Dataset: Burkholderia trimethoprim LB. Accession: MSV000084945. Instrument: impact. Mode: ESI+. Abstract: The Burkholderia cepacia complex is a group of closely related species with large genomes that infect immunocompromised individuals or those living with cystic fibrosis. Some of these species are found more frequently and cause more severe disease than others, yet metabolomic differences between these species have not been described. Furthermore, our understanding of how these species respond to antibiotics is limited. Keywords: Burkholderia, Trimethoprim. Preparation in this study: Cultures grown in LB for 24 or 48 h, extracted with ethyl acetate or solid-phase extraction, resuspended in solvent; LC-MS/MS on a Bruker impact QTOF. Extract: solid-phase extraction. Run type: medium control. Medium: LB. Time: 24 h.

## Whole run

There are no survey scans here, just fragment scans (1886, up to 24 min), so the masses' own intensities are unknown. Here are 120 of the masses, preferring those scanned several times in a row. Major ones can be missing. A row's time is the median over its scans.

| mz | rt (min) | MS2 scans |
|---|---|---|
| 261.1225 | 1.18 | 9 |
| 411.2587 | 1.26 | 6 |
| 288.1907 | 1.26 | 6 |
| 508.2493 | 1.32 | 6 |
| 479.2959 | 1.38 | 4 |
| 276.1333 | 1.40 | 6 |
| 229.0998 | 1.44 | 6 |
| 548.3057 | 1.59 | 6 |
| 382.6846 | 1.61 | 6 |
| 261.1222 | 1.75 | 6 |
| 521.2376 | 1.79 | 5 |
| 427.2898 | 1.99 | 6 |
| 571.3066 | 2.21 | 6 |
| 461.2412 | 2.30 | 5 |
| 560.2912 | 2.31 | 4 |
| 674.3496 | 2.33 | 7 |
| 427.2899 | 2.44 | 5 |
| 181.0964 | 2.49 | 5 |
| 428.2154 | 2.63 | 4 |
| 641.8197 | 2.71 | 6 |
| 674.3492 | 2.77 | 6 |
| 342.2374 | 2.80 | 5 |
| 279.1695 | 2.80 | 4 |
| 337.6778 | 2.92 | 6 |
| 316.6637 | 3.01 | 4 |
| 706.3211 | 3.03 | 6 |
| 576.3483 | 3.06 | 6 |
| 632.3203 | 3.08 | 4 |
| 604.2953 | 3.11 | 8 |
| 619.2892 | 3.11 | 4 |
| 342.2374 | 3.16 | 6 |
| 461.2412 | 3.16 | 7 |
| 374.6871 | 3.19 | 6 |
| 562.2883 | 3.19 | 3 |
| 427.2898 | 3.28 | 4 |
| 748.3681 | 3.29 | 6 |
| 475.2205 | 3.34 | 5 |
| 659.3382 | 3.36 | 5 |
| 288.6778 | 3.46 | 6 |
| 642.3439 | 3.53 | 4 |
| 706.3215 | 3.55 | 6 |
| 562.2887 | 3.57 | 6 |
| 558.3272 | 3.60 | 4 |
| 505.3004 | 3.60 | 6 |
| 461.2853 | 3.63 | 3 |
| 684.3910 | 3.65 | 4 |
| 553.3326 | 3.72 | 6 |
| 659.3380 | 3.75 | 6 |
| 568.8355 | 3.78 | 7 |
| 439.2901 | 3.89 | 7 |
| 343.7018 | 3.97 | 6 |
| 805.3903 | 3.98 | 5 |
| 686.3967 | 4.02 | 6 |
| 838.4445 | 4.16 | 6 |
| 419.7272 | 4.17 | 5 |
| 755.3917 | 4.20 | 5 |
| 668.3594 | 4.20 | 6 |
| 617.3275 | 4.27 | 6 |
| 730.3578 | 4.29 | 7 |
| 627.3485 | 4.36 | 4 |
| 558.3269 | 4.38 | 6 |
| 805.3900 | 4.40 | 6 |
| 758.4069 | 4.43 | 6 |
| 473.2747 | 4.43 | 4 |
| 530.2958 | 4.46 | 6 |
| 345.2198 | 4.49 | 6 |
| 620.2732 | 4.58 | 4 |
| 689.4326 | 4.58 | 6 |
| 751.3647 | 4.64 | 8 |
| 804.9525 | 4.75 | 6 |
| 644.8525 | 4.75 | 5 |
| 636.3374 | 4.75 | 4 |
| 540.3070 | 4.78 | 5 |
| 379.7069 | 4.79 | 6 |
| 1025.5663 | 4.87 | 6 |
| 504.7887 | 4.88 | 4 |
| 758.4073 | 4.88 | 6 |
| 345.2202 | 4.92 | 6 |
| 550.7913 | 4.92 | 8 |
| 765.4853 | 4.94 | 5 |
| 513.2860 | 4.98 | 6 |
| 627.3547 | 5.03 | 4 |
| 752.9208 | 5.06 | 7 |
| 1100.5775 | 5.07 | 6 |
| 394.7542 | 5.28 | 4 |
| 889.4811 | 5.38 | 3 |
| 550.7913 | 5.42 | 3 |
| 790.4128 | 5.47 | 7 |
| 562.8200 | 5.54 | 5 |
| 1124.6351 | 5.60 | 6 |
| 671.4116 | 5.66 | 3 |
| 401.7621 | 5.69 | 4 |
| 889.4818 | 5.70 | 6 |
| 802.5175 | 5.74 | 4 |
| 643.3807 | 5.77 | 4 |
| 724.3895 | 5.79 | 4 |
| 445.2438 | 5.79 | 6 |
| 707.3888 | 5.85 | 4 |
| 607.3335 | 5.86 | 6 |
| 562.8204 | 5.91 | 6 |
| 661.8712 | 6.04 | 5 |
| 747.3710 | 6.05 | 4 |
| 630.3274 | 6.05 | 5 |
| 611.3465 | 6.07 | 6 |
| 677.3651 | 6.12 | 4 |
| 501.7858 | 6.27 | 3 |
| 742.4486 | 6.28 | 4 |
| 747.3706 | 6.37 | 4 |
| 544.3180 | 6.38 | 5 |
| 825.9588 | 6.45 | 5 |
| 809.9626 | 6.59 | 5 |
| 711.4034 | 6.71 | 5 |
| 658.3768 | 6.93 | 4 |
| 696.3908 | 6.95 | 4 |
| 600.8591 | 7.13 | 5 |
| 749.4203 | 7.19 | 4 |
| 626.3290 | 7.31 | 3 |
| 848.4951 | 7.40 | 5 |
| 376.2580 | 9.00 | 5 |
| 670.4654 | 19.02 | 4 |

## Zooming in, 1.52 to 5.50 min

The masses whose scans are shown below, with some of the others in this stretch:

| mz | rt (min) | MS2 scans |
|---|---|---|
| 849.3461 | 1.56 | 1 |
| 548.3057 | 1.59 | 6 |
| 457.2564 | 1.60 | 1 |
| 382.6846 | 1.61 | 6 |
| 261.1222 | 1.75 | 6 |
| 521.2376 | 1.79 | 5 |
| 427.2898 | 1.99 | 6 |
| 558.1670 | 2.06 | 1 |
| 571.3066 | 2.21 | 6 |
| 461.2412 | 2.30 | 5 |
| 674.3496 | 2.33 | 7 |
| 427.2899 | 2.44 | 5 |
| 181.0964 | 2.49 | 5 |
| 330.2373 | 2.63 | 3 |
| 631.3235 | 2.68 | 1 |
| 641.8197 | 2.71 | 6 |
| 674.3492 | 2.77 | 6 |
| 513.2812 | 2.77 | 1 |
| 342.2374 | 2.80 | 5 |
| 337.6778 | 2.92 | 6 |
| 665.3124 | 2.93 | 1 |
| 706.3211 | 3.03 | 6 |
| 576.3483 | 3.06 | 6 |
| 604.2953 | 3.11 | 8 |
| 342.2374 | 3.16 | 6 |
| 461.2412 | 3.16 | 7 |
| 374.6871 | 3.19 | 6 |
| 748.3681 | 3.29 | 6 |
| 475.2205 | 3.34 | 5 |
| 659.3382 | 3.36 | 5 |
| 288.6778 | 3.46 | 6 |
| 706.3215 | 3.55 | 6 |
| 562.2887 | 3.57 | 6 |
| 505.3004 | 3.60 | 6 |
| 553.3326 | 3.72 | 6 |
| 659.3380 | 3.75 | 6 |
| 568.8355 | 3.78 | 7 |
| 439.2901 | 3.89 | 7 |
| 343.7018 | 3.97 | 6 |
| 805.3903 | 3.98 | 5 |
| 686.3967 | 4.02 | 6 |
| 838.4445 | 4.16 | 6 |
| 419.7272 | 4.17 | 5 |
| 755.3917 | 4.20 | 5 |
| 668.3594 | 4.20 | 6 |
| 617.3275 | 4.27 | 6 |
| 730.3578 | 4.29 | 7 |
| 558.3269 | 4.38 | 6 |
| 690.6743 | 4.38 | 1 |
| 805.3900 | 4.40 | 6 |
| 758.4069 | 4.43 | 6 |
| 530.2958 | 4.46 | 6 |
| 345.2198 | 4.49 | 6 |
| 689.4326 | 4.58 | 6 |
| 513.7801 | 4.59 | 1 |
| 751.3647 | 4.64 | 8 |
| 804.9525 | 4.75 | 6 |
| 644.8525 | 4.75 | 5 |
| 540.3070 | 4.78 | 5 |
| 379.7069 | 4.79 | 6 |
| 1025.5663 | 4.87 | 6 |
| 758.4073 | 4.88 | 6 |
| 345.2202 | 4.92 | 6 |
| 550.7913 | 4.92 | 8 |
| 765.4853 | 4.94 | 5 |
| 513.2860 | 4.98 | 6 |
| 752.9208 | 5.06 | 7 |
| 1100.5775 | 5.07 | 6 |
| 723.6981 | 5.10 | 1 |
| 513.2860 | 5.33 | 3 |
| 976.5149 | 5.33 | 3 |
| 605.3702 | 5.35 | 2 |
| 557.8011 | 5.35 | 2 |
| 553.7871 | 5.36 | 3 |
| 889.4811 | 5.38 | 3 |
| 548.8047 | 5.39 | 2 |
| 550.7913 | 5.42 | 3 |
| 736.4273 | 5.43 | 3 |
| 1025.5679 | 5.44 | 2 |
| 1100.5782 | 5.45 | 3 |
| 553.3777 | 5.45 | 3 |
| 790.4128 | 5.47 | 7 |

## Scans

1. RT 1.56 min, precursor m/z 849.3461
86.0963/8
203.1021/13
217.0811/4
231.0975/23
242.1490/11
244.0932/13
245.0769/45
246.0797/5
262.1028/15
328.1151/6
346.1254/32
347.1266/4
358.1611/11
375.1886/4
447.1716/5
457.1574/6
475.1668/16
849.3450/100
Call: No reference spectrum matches. No confident formula. Low-mass fragments fit 86.0963 C5H12N+.

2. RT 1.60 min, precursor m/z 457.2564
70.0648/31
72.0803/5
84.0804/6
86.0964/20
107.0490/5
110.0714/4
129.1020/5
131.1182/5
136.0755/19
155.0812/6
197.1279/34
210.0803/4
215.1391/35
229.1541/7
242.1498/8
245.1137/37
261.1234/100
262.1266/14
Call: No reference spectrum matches. No confident formula. Low-mass fragments fit 155.0812 C7H11N2O2+, 136.0755 C8H10NO+, 86.0964 C5H12N+, 84.0804 C5H10N+, 72.0803 C4H10N+, 70.0648 C4H8N+.

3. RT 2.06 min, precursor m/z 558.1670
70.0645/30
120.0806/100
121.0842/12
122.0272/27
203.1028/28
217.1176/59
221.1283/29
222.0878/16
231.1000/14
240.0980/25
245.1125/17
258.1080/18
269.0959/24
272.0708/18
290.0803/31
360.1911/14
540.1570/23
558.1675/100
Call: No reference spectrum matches. Candidate ion formulas, none certain: C30H28N3O6S+ 0.22. Precursor loses H2O to 540.1570. Low-mass fragments fit 70.0645 C4H8N+.

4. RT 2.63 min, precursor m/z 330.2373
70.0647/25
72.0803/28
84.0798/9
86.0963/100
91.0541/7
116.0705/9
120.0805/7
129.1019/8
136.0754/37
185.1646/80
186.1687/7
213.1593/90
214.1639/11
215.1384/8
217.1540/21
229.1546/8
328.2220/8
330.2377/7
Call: Likely formula C16H31N3O4 ([M+H]+, ion C16H32N3O4+). (p = 0.97).
Structure candidates for C16H31N3O4 [M+H]+, most likely first:
Leu-Val-Val, CC(C)CC(N)C(=O)NC(C(=O)NC(C(=O)O)C(C)C)C(C)C: 0.11
Ile-Val-Val, CCC(C)C(N)C(=O)NC(C(=O)NC(C(=O)O)C(C)C)C(C)C: 0.05
Val-Ile-Val, CCC(C)C(NC(=O)C(N)C(C)C)C(=O)NC(C(=O)O)C(C)C: 0.05
Val-Leu-Val, CC(C)CC(NC(=O)C(N)C(C)C)C(=O)NC(C(=O)O)C(C)C: 0.03
something else: 0.76
Peak assignments:
70.0647 = C4H8N+
72.0803 = C4H10N+
84.0798 = C5H10N+
86.0963 = C5H12N+
91.0541 = C7H7+
116.0705 = C5H10NO2+
129.1019 = C6H13N2O+
136.0754 = C8H10NO+
185.1646 = C10H21N2O+
213.1593 = C11H21N2O2+
215.1384 = C10H19N2O3+
217.1540 = C10H21N2O3+
229.1546 = C11H21N2O3+
330.2377 = C16H32N3O4+ precursor

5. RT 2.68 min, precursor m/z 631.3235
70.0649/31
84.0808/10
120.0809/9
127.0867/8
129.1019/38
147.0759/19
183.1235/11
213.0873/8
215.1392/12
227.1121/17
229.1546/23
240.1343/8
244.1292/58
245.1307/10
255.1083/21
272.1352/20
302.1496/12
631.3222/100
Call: Likely formula C26H46N8O8S ([M+H]+, ion C26H47N8O8S+). (p = 0.86).
Structure candidates for C26H46N8O8S [M+H]+, most likely first:
CSCCC(NC(=O)C(CC(=O)O)NC(=O)C(N)CCCNC(=N)N)C(=O)N1CCCC1C(=O)NC(CC(C)C)C(=O)O (in silico): 0.11
something else: 0.89
Peak assignments:
70.0649 = C4H8N+
84.0808 = C5H10N+
127.0867 = C6H11N2O+
129.1019 = C6H13N2O+
147.0759 = C5H11N2O3+
183.1235 = C8H15N4O+
215.1392 = C10H19N2O3+
227.1121 = C8H19O7+
229.1546 = C11H21N2O3+
240.1343 = C11H18N3O3+
272.1352 = C10H18N5O4+
631.3222 = C26H47N8O8S+ precursor

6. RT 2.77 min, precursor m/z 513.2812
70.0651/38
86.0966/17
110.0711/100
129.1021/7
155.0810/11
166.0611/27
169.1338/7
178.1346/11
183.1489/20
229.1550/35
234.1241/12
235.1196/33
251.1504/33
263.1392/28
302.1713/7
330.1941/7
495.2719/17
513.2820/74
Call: Likely formula C26H36N6O5 ([M+H]+, ion C26H37N6O5+). (p = 0.85). Likely class: Polypeptides.
Structure candidates for C26H36N6O5 [M+H]+, most likely first:
Angiotensin I/II (5-8), CCC(C)C(N)C(=O)NC(Cc1cnc[nH]1)C(=O)N1CCCC1C(=O)NC(Cc1ccccc1)C(=O)O: 0.19
CC(C)CC(N)C(=O)NC(Cc1cnc[nH]1)C(=O)N1CCCC1C(=O)NC(Cc1ccccc1)C(=O)O (in silico): 0.04
something else: 0.77
Peak assignments:
70.0651 = C4H8N+
86.0966 = C5H12N+
110.0711 = C5H8N3+
129.1021 = C6H13N2O+
155.0810 = C7H11N2O2+
166.0611 = C7H8N3O2+
169.1338 = C9H17N2O+
178.1346 = C12H18O+•
229.1550 = C11H21N2O3+
235.1196 = C13H17NO3+•
251.1504 = C12H19N4O2+
263.1392 = C14H19N2O3+
302.1713 = C13H24N3O5+
495.2719 = C26H35N6O4+
513.2820 = C26H37N6O5+ precursor

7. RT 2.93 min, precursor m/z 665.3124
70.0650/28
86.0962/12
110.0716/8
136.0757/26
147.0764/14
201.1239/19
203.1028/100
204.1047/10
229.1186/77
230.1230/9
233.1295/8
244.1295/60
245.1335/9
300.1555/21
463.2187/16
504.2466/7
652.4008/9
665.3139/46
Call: Likely formula C30H44N6O11 ([M+H]+, ion C30H45N6O11+). (p = 0.89). Likely class: Polypeptides.
Structure candidates for C30H44N6O11 [M+H]+, most likely first:
CC(C)CC(N)C(=O)NC(CC(=O)O)C(=O)NC(C)C(=O)NC(Cc1ccc(O)cc1)C(=O)N1CCCC1C(=O)NC(CO)C(=O)O (in silico): 0.10
something else: 0.90
Peak assignments:
70.0650 = C4H8N+
86.0962 = C5H12N+
110.0716 = C5H8N3+
136.0757 = C8H10NO+
147.0764 = C5H11N2O3+
201.1239 = C9H17N2O3+
244.1295 = C10H18N3O4+
300.1555 = C13H22N3O5+
463.2187 = C22H31N4O7+
665.3139 = C30H45N6O11+ precursor

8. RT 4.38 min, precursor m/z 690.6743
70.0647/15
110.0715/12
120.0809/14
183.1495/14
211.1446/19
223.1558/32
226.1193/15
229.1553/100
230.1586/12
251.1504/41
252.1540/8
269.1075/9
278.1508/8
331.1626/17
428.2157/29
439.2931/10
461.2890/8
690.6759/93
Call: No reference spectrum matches. No confident formula. Low-mass fragments fit 70.0647 C4H8N+.

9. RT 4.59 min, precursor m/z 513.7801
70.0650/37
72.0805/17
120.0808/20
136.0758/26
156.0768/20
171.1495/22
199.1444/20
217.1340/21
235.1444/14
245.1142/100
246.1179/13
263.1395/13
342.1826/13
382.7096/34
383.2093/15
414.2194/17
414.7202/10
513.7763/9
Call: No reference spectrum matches. No confident formula. Low-mass fragments fit 171.1495 C9H19N2O+, 136.0758 C8H10NO+, 72.0805 C4H10N+, 70.0650 C4H8N+.

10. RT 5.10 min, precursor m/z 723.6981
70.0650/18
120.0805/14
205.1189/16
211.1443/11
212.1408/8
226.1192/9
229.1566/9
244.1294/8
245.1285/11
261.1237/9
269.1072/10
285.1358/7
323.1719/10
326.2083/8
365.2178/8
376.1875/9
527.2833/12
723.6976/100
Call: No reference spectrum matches. No confident formula. Low-mass fragments fit 70.0650 C4H8N+.

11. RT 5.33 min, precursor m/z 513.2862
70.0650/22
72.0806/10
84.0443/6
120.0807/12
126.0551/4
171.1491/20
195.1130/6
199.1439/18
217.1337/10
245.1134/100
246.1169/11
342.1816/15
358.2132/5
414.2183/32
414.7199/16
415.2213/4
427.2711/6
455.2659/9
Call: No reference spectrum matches. No confident formula. Low-mass fragments fit 171.1491 C9H19N2O+, 84.0443 C4H6NO+, 72.0806 C4H10N+, 70.0650 C4H8N+.

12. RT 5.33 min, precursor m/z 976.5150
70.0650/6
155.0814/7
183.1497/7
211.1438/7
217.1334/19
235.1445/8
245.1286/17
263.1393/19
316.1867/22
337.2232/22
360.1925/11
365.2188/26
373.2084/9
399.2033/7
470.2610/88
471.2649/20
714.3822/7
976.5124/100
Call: Best ion formula, uncertain: C49H70N9O12+. A better scan would help confirm this. (p = 0.70).
Peak assignments:
70.0650 = C4H8N+
155.0814 = C7H11N2O2+
211.1438 = C11H19N2O2+
217.1334 = C13H17N2O+
235.1445 = C13H19N2O2+
245.1286 = C14H17N2O2+
263.1393 = C14H19N2O3+
337.2232 = C17H29N4O3+
976.5124 = C49H70N9O12+ precursor

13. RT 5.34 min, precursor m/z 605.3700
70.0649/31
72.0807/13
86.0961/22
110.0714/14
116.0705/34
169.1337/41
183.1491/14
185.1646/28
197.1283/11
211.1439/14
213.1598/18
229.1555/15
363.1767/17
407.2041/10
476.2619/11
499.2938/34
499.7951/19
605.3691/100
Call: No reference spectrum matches. No confident formula. Low-mass fragments fit 169.1337 C9H17N2O+, 116.0705 C5H10NO2+, 86.0961 C5H12N+, 72.0807 C4H10N+, 70.0649 C4H8N+.

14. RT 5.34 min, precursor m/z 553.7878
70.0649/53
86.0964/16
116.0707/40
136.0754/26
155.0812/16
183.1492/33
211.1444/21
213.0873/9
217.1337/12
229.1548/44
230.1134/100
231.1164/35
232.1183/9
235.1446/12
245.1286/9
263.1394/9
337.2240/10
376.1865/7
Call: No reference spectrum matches. No confident formula. Low-mass fragments fit 155.0812 C7H11N2O2+, 136.0754 C8H10NO+, 116.0707 C5H10NO2+, 86.0964 C5H12N+, 70.0649 C4H8N+.

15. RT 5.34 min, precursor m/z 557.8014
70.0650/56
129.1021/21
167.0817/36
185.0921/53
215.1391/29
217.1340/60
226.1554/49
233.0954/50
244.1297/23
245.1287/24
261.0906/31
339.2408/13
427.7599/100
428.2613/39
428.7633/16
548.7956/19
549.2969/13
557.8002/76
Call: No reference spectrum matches. No confident formula. Low-mass fragments fit 129.1021 C6H13N2O+, 70.0650 C4H8N+.

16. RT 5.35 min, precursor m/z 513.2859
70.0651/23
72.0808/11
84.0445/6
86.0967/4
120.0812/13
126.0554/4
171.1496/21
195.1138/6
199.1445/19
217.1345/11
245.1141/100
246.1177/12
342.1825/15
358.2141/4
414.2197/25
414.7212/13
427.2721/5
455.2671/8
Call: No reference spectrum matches. No confident formula. Low-mass fragments fit 171.1496 C9H19N2O+, 84.0445 C4H6NO+, 72.0808 C4H10N+, 70.0651 C4H8N+.

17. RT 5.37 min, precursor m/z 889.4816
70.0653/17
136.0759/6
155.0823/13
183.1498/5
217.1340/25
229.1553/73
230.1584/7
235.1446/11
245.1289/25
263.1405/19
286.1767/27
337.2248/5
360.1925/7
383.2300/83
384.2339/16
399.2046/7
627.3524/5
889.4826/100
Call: Tentatively CCC(C)C(NC(=O)C1CCCN1C(=O)CNC(=O)C1CCCN1C(=O)C(Cc1ccccc1)NC(=O)C1CCCN1C(=O)C(Cc1ccc(O)cc1)NC(=O)C(N)C(C)C)C(=O)O or a related isomer (C46H64N8O10, [M+H]+). (p = 0.51). Likely class: Carboxylic acids and derivatives.
Structure candidates for C46H64N8O10 [M+H]+, most likely first:
CCC(C)C(NC(=O)C1CCCN1C(=O)CNC(=O)C1CCCN1C(=O)C(Cc1ccccc1)NC(=O)C1CCCN1C(=O)C(Cc1ccc(O)cc1)NC(=O)C(N)C(C)C)C(=O)O: 0.23
CCC(C)C(NC(=O)C1CCCN1C(=O)CNC(=O)C1CCCN1C(=O)C(Cc1ccccc1)NC(=O)C1CCCN1C(=O)C(NC(=O)C(N)Cc1ccc(O)cc1)C(C)C)C(=O)O (in silico): 0.03
something else: 0.74
Peak assignments:
70.0653 = C4H8N+
136.0759 = C8H10NO+
217.1340 = C13H17N2O+
235.1446 = C13H19N2O2+
245.1289 = C14H17N2O2+
263.1405 = C17H17N3+•
383.2300 = C19H27N8O+
889.4826 = C46H65N8O10+ precursor

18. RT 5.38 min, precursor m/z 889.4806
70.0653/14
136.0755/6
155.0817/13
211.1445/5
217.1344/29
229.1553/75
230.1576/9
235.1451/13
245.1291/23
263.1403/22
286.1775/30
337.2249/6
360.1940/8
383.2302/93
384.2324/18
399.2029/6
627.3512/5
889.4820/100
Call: Tentatively CCC(C)C(NC(=O)C1CCCN1C(=O)CNC(=O)C1CCCN1C(=O)C(Cc1ccccc1)NC(=O)C1CCCN1C(=O)C(Cc1ccc(O)cc1)NC(=O)C(N)C(C)C)C(=O)O or a related isomer (C46H64N8O10, [M+H]+). (p = 0.51). Likely class: Carboxylic acids and derivatives.
Structure candidates for C46H64N8O10 [M+H]+, most likely first:
CCC(C)C(NC(=O)C1CCCN1C(=O)CNC(=O)C1CCCN1C(=O)C(Cc1ccccc1)NC(=O)C1CCCN1C(=O)C(Cc1ccc(O)cc1)NC(=O)C(N)C(C)C)C(=O)O: 0.22
CCC(C)C(NC(=O)C1CCCN1C(=O)CNC(=O)C1CCCN1C(=O)C(Cc1ccccc1)NC(=O)C1CCCN1C(=O)C(NC(=O)C(N)Cc1ccc(O)cc1)C(C)C)C(=O)O (in silico): 0.03
something else: 0.75
Peak assignments:
70.0653 = C4H8N+
136.0755 = C8H10NO+
155.0817 = C7H11N2O2+
211.1445 = C11H19N2O2+
263.1403 = C17H17N3+•
286.1775 = C14H20N7+
889.4820 = C46H65N8O10+ precursor

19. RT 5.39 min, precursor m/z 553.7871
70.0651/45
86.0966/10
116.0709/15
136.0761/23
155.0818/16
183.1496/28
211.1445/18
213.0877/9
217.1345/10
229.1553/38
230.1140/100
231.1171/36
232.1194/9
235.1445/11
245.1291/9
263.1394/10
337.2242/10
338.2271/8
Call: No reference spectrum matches. No confident formula. Low-mass fragments fit 136.0761 C8H10NO+, 116.0709 C5H10NO2+, 86.0966 C5H12N+, 70.0651 C4H8N+.

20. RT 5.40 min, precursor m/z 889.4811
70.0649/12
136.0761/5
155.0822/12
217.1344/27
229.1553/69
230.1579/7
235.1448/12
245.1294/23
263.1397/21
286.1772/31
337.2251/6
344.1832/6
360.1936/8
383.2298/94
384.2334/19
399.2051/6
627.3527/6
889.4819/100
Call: Tentatively CCC(C)C(NC(=O)C1CCCN1C(=O)CNC(=O)C1CCCN1C(=O)C(Cc1ccccc1)NC(=O)C1CCCN1C(=O)C(Cc1ccc(O)cc1)NC(=O)C(N)C(C)C)C(=O)O or a related isomer (C46H64N8O10, [M+H]+).

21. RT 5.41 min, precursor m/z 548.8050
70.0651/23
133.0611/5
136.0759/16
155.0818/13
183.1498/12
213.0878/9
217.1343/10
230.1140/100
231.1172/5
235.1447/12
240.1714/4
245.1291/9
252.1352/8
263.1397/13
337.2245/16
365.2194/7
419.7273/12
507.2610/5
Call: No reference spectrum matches. No confident formula. Low-mass fragments fit 136.0759 C8H10NO+, 70.0651 C4H8N+.

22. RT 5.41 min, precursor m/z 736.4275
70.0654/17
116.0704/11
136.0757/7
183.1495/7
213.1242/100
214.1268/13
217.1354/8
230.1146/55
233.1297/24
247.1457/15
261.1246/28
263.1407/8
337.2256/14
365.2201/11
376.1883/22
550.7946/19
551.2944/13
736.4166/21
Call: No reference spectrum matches. No confident formula. Low-mass fragments fit 136.0757 C8H10NO+, 116.0704 C5H10NO2+, 70.0654 C4H8N+.

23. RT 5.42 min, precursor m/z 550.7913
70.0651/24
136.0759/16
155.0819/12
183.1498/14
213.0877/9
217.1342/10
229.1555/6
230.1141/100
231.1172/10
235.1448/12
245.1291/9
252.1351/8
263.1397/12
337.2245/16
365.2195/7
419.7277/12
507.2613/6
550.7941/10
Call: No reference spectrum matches. No confident formula. Low-mass fragments fit 136.0759 C8H10NO+, 70.0651 C4H8N+.

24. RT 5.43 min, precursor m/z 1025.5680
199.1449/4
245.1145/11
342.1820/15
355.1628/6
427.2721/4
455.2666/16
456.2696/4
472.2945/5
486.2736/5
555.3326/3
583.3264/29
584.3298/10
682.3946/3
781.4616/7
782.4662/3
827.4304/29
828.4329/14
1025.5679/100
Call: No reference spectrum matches. No confident formula.

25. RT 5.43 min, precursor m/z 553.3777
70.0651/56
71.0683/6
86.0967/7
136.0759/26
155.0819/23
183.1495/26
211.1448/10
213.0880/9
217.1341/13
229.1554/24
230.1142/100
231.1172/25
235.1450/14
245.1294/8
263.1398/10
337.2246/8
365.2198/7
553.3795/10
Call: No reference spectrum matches. No confident formula. Low-mass fragments fit 136.0759 C8H10NO+, 86.0967 C5H12N+, 70.0651 C4H8N+.

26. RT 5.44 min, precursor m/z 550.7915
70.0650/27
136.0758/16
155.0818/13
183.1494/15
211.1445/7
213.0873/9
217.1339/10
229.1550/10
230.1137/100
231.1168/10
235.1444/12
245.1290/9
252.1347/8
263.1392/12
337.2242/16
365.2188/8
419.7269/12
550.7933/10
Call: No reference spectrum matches. No confident formula. Low-mass fragments fit 136.0758 C8H10NO+, 70.0650 C4H8N+.

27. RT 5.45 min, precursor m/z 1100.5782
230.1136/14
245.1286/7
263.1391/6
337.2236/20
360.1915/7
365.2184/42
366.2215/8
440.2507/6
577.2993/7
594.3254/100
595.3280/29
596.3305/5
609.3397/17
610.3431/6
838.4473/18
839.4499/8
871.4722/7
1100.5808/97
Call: Composition C55H78N11O13+; not identified further.

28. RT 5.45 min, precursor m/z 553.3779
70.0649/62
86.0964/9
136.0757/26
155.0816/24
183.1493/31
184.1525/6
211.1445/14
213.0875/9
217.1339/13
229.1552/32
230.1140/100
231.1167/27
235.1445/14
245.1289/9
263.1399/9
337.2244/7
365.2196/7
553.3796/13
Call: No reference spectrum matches. No confident formula. Low-mass fragments fit 136.0757 C8H10NO+, 86.0964 C5H12N+, 70.0649 C4H8N+.

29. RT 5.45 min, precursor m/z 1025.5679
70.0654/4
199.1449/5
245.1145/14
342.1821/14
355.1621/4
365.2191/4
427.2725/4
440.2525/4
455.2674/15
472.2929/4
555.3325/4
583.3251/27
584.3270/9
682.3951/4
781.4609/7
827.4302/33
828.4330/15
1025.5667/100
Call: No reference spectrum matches. No confident formula. Low-mass fragments fit 70.0654 C4H8N+.

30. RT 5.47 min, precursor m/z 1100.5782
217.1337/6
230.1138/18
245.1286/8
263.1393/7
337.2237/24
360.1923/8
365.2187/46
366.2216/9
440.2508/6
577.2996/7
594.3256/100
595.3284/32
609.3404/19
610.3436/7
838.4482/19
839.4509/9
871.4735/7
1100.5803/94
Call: Composition C55H78N11O13+; not identified further.

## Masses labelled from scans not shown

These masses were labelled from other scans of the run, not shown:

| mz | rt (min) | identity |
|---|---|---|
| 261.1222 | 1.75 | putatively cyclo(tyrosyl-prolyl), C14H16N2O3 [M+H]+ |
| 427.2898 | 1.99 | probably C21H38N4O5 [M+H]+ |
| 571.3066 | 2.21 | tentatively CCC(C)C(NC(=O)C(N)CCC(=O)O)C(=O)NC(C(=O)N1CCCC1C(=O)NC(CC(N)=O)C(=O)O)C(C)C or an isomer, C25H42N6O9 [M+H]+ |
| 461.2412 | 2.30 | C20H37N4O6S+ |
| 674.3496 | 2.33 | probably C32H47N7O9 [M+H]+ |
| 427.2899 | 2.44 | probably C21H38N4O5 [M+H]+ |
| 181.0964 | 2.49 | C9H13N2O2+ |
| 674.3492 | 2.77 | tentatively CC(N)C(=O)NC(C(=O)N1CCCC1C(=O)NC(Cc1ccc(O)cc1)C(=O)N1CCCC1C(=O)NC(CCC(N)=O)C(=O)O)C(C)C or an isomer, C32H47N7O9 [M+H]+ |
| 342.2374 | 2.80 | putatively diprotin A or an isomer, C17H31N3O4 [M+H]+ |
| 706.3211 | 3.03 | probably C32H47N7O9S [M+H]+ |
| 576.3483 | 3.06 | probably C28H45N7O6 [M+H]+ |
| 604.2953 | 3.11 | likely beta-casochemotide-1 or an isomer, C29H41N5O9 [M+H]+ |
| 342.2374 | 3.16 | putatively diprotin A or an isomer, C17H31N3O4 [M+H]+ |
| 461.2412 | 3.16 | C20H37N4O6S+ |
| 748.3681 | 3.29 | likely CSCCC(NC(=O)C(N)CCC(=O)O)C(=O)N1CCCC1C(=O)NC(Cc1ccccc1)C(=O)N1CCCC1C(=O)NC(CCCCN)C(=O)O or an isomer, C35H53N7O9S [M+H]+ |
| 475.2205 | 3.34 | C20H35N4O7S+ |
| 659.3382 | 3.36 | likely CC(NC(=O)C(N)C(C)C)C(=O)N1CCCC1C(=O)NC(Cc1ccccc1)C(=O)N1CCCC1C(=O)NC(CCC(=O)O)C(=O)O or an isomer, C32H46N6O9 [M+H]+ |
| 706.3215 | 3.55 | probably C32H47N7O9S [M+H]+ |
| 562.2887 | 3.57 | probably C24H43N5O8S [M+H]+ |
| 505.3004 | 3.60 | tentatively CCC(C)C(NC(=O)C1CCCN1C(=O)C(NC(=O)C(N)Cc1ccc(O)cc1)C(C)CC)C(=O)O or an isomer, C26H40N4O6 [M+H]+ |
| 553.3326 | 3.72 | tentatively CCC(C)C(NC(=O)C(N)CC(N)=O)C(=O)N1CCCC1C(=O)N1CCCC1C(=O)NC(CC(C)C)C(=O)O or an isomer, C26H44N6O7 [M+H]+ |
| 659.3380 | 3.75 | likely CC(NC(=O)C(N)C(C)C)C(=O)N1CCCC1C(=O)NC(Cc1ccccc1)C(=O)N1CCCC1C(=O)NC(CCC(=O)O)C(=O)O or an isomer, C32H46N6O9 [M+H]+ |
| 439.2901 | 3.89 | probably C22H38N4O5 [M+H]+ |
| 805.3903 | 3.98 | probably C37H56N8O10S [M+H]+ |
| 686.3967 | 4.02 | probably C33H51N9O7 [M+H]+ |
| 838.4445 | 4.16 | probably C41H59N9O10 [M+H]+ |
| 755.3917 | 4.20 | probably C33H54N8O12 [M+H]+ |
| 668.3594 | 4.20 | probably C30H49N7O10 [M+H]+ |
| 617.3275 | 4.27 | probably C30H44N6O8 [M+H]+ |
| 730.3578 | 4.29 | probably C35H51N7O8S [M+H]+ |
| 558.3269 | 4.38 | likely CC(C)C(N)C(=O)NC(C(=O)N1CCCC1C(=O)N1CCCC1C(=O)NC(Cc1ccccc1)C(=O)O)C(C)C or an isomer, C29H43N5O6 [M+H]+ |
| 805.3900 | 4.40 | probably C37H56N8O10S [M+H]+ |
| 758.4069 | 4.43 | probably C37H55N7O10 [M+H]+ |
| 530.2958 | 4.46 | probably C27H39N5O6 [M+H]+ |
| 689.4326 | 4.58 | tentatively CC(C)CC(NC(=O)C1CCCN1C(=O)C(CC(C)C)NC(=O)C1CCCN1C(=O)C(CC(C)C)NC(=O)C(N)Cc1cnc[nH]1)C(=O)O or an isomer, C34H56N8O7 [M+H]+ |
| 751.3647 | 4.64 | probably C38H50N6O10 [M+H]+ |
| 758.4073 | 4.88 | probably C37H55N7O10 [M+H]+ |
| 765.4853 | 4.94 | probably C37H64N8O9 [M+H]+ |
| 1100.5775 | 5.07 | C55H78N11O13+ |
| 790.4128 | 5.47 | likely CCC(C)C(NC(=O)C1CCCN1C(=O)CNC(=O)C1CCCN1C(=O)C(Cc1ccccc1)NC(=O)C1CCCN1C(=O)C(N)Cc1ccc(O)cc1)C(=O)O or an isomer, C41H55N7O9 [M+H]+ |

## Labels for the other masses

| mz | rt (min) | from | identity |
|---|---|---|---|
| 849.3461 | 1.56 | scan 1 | unassigned |
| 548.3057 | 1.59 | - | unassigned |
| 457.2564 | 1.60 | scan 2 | unassigned |
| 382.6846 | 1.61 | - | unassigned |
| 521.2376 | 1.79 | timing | probably [2M+H]+ of the molecule that gives 261.1222 (putatively cyclo(tyrosyl-prolyl)) |
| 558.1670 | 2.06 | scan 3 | unassigned |
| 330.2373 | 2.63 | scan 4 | probably C16H31N3O4 [M+H]+ |
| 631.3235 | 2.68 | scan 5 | probably C26H46N8O8S [M+H]+ |
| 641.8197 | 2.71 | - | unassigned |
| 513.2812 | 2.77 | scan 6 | probably C26H36N6O5 [M+H]+ |
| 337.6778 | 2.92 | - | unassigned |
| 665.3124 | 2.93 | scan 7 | probably C30H44N6O11 [M+H]+ |
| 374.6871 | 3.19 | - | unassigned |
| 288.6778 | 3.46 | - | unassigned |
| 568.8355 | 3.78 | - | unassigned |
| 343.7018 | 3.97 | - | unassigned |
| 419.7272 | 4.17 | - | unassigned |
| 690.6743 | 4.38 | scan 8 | unassigned |
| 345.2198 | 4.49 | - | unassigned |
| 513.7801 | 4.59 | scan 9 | unassigned |
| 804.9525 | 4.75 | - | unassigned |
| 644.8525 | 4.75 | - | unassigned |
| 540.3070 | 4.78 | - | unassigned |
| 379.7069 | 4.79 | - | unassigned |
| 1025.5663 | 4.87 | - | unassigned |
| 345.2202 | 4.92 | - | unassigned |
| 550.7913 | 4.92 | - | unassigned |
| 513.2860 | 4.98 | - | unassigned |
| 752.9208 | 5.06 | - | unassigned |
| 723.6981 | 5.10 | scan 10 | unassigned |
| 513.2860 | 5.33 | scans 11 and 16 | unassigned |
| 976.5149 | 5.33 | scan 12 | tentatively C49H70N9O12+ |
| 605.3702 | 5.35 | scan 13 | unassigned |
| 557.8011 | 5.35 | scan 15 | unassigned |
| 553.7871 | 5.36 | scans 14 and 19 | unassigned |
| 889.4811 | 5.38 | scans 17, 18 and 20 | tentatively CCC(C)C(NC(=O)C1CCCN1C(=O)CNC(=O)C1CCCN1C(=O)C(Cc1ccccc1)NC(=O)C1CCCN1C(=O)C(Cc1ccc(O)cc1)NC(=O)C(N)C(C)C)C(=O)O or an isomer, C46H64N8O10 [M+H]+ |
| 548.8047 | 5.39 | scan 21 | unassigned |
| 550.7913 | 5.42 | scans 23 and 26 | unassigned |
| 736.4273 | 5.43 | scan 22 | unassigned |
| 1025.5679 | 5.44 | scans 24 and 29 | unassigned |
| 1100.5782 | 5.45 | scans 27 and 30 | probably C55H78N11O13+ |
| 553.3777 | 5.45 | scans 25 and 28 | unassigned |

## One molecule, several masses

- At 1.75 min, 2 masses probably come from one molecule, putatively cyclo(tyrosyl-prolyl) (C14H16N2O3): 261.1222 [M+H]+ and 521.2376 [2M+H]+.